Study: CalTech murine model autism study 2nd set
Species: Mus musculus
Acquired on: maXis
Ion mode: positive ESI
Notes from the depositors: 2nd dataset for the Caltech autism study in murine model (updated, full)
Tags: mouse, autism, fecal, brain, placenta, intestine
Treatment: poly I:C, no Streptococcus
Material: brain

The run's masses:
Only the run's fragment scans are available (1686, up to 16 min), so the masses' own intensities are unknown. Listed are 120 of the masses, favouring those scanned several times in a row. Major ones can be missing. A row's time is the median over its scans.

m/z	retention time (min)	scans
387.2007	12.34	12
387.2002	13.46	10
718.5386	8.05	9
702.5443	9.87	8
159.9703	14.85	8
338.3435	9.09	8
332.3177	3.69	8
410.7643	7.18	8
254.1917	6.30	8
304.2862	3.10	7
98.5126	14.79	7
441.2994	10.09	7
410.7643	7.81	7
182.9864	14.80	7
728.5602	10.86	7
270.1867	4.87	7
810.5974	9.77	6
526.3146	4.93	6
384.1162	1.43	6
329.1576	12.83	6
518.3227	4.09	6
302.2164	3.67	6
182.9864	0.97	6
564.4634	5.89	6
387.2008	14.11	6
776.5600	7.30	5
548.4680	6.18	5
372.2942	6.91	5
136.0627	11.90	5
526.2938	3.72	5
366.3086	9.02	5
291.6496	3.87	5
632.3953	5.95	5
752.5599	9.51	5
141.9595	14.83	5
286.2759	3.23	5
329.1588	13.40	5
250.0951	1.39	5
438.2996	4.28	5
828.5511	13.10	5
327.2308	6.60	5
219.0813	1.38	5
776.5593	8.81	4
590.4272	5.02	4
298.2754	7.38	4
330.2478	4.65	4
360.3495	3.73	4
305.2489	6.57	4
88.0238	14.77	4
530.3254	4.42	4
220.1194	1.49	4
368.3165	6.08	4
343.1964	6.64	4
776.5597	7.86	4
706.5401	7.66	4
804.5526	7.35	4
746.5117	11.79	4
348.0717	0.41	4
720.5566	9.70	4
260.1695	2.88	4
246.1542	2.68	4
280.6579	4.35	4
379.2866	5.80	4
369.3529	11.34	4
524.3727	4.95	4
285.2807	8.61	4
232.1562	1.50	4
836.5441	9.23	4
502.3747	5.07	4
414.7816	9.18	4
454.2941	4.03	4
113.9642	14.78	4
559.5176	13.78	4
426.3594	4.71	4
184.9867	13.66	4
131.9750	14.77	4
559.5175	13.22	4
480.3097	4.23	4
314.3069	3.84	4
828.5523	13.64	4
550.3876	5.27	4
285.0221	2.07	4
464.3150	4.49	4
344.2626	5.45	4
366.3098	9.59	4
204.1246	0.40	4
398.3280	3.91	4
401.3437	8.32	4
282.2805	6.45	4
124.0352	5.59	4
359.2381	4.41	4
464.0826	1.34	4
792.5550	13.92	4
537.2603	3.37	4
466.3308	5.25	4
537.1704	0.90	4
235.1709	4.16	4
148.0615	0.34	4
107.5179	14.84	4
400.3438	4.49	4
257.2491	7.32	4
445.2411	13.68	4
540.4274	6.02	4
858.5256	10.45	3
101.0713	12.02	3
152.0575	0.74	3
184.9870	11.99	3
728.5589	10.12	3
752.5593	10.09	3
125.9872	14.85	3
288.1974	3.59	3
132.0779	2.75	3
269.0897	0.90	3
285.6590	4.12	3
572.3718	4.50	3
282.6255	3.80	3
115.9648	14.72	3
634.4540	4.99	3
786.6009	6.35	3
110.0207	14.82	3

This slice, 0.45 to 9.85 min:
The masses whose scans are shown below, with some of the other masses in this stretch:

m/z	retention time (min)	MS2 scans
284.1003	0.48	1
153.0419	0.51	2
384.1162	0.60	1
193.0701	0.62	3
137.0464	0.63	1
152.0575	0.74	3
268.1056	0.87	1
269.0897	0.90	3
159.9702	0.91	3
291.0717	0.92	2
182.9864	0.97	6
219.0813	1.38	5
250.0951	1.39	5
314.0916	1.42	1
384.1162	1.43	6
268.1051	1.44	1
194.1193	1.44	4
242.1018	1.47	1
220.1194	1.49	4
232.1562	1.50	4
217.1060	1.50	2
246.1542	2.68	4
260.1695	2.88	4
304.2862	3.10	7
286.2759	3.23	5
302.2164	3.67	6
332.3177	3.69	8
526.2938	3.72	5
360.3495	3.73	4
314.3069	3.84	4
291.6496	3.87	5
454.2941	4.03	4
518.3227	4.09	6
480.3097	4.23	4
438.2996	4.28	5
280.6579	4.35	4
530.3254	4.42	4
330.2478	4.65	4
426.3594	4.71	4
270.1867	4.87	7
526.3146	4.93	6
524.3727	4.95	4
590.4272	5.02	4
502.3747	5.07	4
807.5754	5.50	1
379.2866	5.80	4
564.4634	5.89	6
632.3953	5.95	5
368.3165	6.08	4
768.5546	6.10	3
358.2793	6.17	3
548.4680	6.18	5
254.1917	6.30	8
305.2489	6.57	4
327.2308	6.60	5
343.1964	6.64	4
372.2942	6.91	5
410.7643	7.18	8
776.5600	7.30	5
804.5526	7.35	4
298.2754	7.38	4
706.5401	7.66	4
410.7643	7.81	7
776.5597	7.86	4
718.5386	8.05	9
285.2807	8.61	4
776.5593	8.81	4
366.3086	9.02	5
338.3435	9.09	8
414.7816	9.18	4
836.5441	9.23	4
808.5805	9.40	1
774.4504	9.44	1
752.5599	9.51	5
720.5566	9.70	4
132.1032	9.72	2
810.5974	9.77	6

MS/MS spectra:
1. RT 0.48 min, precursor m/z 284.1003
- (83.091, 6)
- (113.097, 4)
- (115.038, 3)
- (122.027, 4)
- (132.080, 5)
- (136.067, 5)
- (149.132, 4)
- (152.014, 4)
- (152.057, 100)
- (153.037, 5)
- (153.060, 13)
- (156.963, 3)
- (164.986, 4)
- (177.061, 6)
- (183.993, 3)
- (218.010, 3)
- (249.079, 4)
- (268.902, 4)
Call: C10H14N5O5+; most likely C10H13N5O5 as [M+H]+. No structure assigned. A better scan would help confirm this.
Peak assignments:
  m/z 113.097 C7H13O+ loss of C3HN5O4
  m/z 152.057 C5H6N5O+ loss of C5H8O4

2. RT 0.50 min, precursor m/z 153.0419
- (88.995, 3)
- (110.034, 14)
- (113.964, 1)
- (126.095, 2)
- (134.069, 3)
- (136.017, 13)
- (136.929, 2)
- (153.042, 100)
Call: [M+H]+ of C5H4N4O2; best candidate, uncertain: Oxypurinol, O=c1nc2[nH][nH]cc-2c(=O)[nH]1.

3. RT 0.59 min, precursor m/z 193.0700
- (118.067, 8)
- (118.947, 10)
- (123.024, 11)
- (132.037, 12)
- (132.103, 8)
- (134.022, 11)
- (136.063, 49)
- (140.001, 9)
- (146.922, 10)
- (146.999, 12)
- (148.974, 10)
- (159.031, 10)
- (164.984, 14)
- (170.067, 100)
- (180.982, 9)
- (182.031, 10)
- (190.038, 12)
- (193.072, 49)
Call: Fragments with one fitting formula: 118.067 C8H8N+. Formula: undetermined. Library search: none.

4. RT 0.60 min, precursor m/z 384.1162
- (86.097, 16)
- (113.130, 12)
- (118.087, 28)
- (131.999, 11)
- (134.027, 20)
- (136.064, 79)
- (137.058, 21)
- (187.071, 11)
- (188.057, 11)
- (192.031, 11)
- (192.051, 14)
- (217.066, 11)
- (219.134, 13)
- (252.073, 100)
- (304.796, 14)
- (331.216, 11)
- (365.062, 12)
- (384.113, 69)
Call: Neutral losses: C5H8O4 to 252.073. Fragments with one fitting formula: 118.087 C5H12NO2+, 86.097 C5H12N+. Often a marker: 86.097 (leucine or isoleucine immonium); isomers are possible. Formula: undetermined. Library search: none.

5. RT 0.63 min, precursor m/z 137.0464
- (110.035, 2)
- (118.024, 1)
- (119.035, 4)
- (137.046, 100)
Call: Tentatively Allopurinol, Oc1ncnc2n[nH]cc12 or a related isomer (C5H4N4O, [M+H]+).
Ranked candidates for C5H4N4O [M+H]+:
  0.47 Allopurinol, Oc1ncnc2n[nH]cc12
  0.10 Hypoxanthine, Oc1ncnc2nc[nH]c12
  0.06 9-hydroxypurine, On1cnc2cncnc21
  0.37 other
Peak assignments:
  m/z 110.035 C4H4N3O+ loss of HCN
  m/z 119.035 C5H3N4+ loss of H2O
  m/z 137.046 precursor

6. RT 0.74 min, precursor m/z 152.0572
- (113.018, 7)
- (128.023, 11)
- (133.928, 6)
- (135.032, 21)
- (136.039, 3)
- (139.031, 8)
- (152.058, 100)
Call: Ion formula probably C5H6N5O+.

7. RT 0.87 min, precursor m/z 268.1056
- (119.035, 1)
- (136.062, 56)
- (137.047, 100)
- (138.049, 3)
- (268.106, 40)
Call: [M+H]+ of C10H13N5O4, probably Adenosine, Nc1ncnc2c1ncn2C1OC(CO)C(O)C1O. Likely class: Purine nucleosides.
Ranked candidates for C10H13N5O4 [M+H]+:
  0.79 Adenosine, Nc1ncnc2c1ncn2C1OC(CO)C(O)C1O
  0.21 other
Peak assignments:
  m/z 136.062 C5H6N5+ protonated adenine
  m/z 137.047 C5H5N4O+ loss of C5H9NO3
  m/z 268.106 precursor

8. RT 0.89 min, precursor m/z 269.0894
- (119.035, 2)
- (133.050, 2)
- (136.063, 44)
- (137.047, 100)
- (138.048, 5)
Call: Inosine, O=c1nc[nH]c2c1ncn2C1OC(CO)C(O)C1O; C10H12N4O5, [M+H]+. No standard was run. Likely class: Purine nucleosides.
Ranked candidates for C10H12N4O5 [M+H]+:
  0.91 Inosine, O=c1nc[nH]c2c1ncn2C1OC(CO)C(O)C1O
  0.09 other
Peak assignments:
  m/z 137.047 C5H5N4O+ (*n1cnc2c(=O)nc[nH]c21)

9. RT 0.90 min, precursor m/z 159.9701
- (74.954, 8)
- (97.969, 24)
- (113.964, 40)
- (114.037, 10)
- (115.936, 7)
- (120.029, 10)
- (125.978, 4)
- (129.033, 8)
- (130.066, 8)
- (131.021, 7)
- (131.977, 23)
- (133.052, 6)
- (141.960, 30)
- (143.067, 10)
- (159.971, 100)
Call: Reads as inorganic or metal-containing ion.

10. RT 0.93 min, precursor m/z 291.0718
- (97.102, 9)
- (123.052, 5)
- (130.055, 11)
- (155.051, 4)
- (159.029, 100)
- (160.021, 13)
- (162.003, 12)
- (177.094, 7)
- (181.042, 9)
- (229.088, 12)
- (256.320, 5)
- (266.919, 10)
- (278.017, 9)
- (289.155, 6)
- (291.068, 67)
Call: Appears at about the same time as scan 8, and the two masses fit one molecule, C10H12N4O5, as [M+H]+ there and [M+Na]+ here. Going by this scan only: Neutral losses: C5H8O4 to 159.029. Formula: undetermined. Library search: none.

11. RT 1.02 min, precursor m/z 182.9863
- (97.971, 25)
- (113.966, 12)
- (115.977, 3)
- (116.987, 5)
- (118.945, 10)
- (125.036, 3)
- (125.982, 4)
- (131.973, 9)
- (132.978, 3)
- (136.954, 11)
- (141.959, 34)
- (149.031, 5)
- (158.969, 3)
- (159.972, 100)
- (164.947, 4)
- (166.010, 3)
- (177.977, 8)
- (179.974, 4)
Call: Reads as inorganic or metal-containing ion.

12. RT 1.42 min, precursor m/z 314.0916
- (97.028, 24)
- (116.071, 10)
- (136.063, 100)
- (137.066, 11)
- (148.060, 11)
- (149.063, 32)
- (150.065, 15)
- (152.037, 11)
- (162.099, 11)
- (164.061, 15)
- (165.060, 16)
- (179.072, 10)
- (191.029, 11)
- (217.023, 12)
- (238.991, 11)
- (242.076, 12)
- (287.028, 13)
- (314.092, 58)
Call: Ion formula probably C11H16N5O4S+.
Ranked candidates for C11H15N5O4S [M+H]+:
  0.14 5'-Deoxy-5'-(methylsulfinyl)adenosine, C[S+]([O-])CC1OC(n2cnc3c(N)ncnc32)C(O)C1O
  0.86 other
Peak assignments:
  m/z 97.028 C5H5O2+
  m/z 116.071 C5H10NO2+ loss of C6H6N4O2S
  m/z 136.063 C5H6N5+ loss of C6H10O4S
  m/z 191.029 C9H7N2OS+ loss of C2H9N3O3
  m/z 314.092 precursor

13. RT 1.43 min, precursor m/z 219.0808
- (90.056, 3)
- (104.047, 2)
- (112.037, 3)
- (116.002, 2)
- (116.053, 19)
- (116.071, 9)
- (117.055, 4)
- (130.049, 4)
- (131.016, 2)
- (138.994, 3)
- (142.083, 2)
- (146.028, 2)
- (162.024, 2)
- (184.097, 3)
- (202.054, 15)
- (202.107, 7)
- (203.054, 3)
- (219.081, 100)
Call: Ion formula probably C8H15N2O3S+.
Peak assignments:
  m/z 90.056 C3H8NO2+ loss of C5H7NOS
  m/z 116.053 C5H10NS+ loss of C3H5NO3
  m/z 116.071 C5H10NO2+ loss of C3H5NOS
  m/z 146.028 C5H8NO2S+ loss of C3H7NO
  m/z 202.054 C8H12NO3S+ loss of NH3
  m/z 219.081 precursor

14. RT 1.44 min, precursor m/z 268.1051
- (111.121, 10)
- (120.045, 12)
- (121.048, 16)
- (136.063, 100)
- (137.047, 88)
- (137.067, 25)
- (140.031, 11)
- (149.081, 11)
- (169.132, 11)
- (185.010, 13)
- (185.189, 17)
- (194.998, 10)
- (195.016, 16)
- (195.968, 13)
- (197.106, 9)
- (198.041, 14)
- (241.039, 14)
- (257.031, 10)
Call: Neutral losses: C5H8O4 to 136.063. Formula: undetermined. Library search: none.

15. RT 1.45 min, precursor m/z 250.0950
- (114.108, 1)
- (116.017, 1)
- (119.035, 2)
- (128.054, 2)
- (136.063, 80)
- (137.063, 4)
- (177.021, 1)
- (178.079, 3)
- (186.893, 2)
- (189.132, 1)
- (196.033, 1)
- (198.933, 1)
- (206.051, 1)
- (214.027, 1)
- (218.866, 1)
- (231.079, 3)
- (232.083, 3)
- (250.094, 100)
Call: Ion formula probably C10H12N5O3+. This ion alone may not settle the call.
Peak assignments:
  m/z 136.063 C5H6N5+ loss of C5H6O3
  m/z 250.094 precursor

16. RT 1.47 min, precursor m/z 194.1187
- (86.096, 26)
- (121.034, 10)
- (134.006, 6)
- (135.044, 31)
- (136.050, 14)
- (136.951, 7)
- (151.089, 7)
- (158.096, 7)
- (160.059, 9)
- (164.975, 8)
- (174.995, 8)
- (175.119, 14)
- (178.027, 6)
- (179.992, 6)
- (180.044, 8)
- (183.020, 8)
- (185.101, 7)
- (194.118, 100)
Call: Composition C11H16NO2+; not identified further. A better scan would help confirm this.

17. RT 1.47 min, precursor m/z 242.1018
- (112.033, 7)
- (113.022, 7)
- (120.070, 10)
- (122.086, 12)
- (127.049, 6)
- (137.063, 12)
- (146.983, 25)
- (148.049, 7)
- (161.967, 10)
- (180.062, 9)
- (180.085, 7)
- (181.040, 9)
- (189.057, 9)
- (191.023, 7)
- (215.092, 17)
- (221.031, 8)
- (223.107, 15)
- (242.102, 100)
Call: Ion formula probably C9H17NNaO5+. This ion alone may not settle the call.

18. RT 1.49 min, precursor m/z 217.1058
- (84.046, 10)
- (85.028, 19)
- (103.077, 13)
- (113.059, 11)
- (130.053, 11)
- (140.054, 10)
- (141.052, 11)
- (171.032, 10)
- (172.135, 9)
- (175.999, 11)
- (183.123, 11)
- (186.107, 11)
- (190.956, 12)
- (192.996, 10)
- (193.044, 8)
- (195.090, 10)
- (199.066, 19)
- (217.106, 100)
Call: Ion formula probably C13H14NO2+. The selected precursor is its M+1 isotope peak.

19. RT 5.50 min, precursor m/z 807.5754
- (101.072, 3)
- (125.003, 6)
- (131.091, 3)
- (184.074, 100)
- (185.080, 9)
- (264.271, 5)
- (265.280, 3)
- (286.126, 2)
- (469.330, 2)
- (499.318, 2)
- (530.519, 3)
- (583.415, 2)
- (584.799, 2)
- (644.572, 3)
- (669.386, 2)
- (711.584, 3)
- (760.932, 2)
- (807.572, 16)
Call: Probably PC 38:6, C46H80NO8P, as [M+H]+. The selected precursor is its M+1 isotope peak.

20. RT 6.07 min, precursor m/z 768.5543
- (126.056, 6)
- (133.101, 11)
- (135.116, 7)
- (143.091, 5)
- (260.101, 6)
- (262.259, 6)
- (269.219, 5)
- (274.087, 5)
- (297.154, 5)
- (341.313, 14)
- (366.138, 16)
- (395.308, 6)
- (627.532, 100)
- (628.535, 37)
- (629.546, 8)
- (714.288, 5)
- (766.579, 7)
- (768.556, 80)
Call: Probably PE 38:4, C43H78NO8P, as [M+H]+.
Peak assignments:
  m/z 126.056 C6H8NO2+
  m/z 133.101 C10H13+
  m/z 366.138 C22H23O3P+•
  m/z 768.556 precursor

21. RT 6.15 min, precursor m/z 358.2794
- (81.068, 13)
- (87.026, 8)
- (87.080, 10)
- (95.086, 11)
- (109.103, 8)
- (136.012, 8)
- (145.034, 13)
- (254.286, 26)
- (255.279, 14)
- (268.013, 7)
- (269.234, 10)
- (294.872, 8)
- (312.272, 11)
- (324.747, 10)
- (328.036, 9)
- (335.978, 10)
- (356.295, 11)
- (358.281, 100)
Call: Fragments with one fitting formula: 109.103 C8H13+, 95.086 C7H11+. Formula: undetermined. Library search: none.

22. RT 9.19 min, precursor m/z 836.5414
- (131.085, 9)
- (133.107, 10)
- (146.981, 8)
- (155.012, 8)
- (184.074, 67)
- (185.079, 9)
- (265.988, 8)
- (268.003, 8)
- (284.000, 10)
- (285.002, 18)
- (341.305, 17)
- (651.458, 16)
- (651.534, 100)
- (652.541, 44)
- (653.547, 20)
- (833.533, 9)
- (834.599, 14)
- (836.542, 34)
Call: Composition C46H79NO10P+; not identified further.

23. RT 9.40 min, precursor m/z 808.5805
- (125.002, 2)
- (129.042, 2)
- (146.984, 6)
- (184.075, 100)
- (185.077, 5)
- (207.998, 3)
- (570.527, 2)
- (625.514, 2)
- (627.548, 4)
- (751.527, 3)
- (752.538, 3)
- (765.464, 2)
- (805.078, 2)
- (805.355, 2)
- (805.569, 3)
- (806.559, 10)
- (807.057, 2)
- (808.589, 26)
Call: Ion formula probably C44H84NNaO8P+. This ion alone may not settle the call.
Peak assignments:
  m/z 146.984 C4H4O4P+
  m/z 808.589 precursor

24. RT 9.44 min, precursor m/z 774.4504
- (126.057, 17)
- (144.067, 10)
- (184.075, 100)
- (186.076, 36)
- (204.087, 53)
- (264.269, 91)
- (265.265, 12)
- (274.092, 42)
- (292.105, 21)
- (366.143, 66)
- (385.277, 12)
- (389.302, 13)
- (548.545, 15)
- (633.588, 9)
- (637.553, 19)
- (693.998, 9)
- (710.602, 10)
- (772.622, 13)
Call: Fragments with one fitting formula: 144.067 C6H10NO3+. Formula: undetermined. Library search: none.

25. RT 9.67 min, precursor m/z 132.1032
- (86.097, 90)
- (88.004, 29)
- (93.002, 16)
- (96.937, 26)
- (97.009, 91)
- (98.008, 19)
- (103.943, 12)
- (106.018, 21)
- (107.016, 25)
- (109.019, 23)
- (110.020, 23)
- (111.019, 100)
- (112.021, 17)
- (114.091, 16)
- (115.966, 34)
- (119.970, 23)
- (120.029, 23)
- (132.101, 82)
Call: Fragments with one fitting formula: 86.097 C5H12N+. Often a marker: 86.097 (leucine or isoleucine immonium); isomers are possible. Formula: undetermined. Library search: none.

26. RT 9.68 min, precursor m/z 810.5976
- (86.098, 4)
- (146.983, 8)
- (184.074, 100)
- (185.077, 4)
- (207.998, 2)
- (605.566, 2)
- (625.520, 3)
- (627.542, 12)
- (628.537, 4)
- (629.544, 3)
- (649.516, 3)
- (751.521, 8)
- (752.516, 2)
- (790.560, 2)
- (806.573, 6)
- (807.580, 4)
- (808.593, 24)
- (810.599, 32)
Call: C46H85NO8P+; most likely C46H84NO8P as [M+H]+. No structure assigned. Likely class: Glycerophospholipids.
Peak assignments:
  m/z 184.074 C5H15NO4P+
  m/z 627.542 C44H69NO+•
  m/z 810.599 precursor

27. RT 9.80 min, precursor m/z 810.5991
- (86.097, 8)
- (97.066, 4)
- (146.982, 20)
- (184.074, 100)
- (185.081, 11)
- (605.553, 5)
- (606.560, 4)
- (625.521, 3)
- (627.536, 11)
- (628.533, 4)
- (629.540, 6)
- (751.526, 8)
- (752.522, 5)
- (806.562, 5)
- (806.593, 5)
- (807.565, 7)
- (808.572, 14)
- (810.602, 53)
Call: Probably PC 38:4, C46H84NO8P, as [M+H]+.
Peak assignments:
  m/z 86.097 C5H12N+
  m/z 184.074 C5H15NO4P+
  m/z 185.081 C9H13O4+
  m/z 605.553 C39H73O4+
  m/z 627.536 C41H71O4+ loss of C5H14NO4P
  m/z 628.533 C40H70NO4+ loss of C6H15O4P
  m/z 752.522 C42H75NO8P+ loss of C4H10
  m/z 810.602 precursor

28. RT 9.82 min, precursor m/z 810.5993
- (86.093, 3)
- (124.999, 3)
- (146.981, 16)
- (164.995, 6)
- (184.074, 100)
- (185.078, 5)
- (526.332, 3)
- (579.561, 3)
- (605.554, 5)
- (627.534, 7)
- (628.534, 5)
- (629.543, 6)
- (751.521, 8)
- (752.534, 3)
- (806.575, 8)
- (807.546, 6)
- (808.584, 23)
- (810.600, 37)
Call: Probably PC 38:4, C46H84NO8P, as [M+H]+. A better scan would help confirm this.
Peak assignments:
  m/z 164.995 C4H6O5P+
  m/z 184.074 C5H15NO4P+
  m/z 605.554 C39H73O4+
  m/z 628.534 C40H70NO4+ loss of C6H15O4P
  m/z 810.600 precursor

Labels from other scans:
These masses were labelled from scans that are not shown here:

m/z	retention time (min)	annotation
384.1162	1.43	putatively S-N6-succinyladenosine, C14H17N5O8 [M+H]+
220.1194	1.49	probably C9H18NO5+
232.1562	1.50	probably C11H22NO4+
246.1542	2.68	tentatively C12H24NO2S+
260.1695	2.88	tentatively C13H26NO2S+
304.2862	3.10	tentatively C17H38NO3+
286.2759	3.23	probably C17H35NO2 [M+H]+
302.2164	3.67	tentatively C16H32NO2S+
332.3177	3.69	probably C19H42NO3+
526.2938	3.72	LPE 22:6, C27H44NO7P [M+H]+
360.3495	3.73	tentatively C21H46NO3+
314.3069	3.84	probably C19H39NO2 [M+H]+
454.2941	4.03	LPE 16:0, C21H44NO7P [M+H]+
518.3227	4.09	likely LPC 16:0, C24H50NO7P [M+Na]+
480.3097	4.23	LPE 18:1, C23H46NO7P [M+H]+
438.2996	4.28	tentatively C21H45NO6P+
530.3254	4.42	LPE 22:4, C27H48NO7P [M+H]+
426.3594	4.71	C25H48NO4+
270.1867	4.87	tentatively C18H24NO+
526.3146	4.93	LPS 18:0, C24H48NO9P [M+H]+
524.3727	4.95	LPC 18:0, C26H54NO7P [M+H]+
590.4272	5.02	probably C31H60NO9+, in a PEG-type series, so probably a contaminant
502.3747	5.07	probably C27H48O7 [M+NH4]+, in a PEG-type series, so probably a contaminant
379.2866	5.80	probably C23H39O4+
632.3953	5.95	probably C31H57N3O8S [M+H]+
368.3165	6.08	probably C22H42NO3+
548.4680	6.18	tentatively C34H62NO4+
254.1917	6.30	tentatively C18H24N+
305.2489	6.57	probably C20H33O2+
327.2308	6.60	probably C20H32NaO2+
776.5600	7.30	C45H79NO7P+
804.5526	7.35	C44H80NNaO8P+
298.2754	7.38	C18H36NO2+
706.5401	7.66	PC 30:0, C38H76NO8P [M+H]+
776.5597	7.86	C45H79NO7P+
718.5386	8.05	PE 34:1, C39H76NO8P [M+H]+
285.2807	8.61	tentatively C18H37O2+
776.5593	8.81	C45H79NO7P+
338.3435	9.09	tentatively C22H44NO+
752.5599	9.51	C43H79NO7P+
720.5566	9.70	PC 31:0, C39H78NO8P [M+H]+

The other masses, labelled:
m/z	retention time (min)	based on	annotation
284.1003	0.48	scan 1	probably C10H13N5O5 [M+H]+
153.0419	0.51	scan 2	tentatively Oxypurinol, C5H4N4O2 [M+H]+
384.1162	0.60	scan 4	unassigned
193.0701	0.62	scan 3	unassigned
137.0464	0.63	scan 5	tentatively Allopurinol or an isomer, C5H4N4O [M+H]+
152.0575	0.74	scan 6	tentatively C5H6N5O+
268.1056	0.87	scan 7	likely Adenosine, C10H13N5O4 [M+H]+
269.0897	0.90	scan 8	Inosine, C10H12N4O5 [M+H]+
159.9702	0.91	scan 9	probably an inorganic or metal-containing ion
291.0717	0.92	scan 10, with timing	probably [M+Na]+ of the molecule that gives 269.0897 (Inosine)
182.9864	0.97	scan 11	probably an inorganic or metal-containing ion
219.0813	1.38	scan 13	tentatively C8H15N2O3S+
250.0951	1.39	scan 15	tentatively C10H12N5O3+
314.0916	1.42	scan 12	tentatively C11H16N5O4S+
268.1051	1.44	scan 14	unassigned
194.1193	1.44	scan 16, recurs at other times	probably C11H16NO2+ (perhaps background, or a peak's tail)
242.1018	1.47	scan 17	tentatively C9H17NNaO5+
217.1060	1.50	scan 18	perhaps an isotope peak of C13H14NO2+
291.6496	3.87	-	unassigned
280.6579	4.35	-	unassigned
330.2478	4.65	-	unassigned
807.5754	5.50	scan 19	perhaps an isotope peak of C46H81NO8P+
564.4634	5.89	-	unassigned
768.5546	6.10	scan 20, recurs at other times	likely PE 38:4, C43H78NO8P [M+H]+ (perhaps background, or a peak's tail)
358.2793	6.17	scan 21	unassigned
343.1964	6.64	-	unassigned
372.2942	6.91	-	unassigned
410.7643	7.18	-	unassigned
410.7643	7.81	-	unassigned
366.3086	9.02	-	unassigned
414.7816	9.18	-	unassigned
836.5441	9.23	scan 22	probably C46H79NO10P+
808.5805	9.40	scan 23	tentatively C44H84NNaO8P+
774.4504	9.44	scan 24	unassigned
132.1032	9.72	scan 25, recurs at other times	unassigned (perhaps background, or a peak's tail)
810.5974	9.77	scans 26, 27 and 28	likely PC 38:4, C46H84NO8P [M+H]+

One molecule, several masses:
- At 0.90 min, 2 masses probably come from one molecule, Inosine (C10H12N4O5): 269.0897 [M+H]+ and 291.0717 [M+Na]+.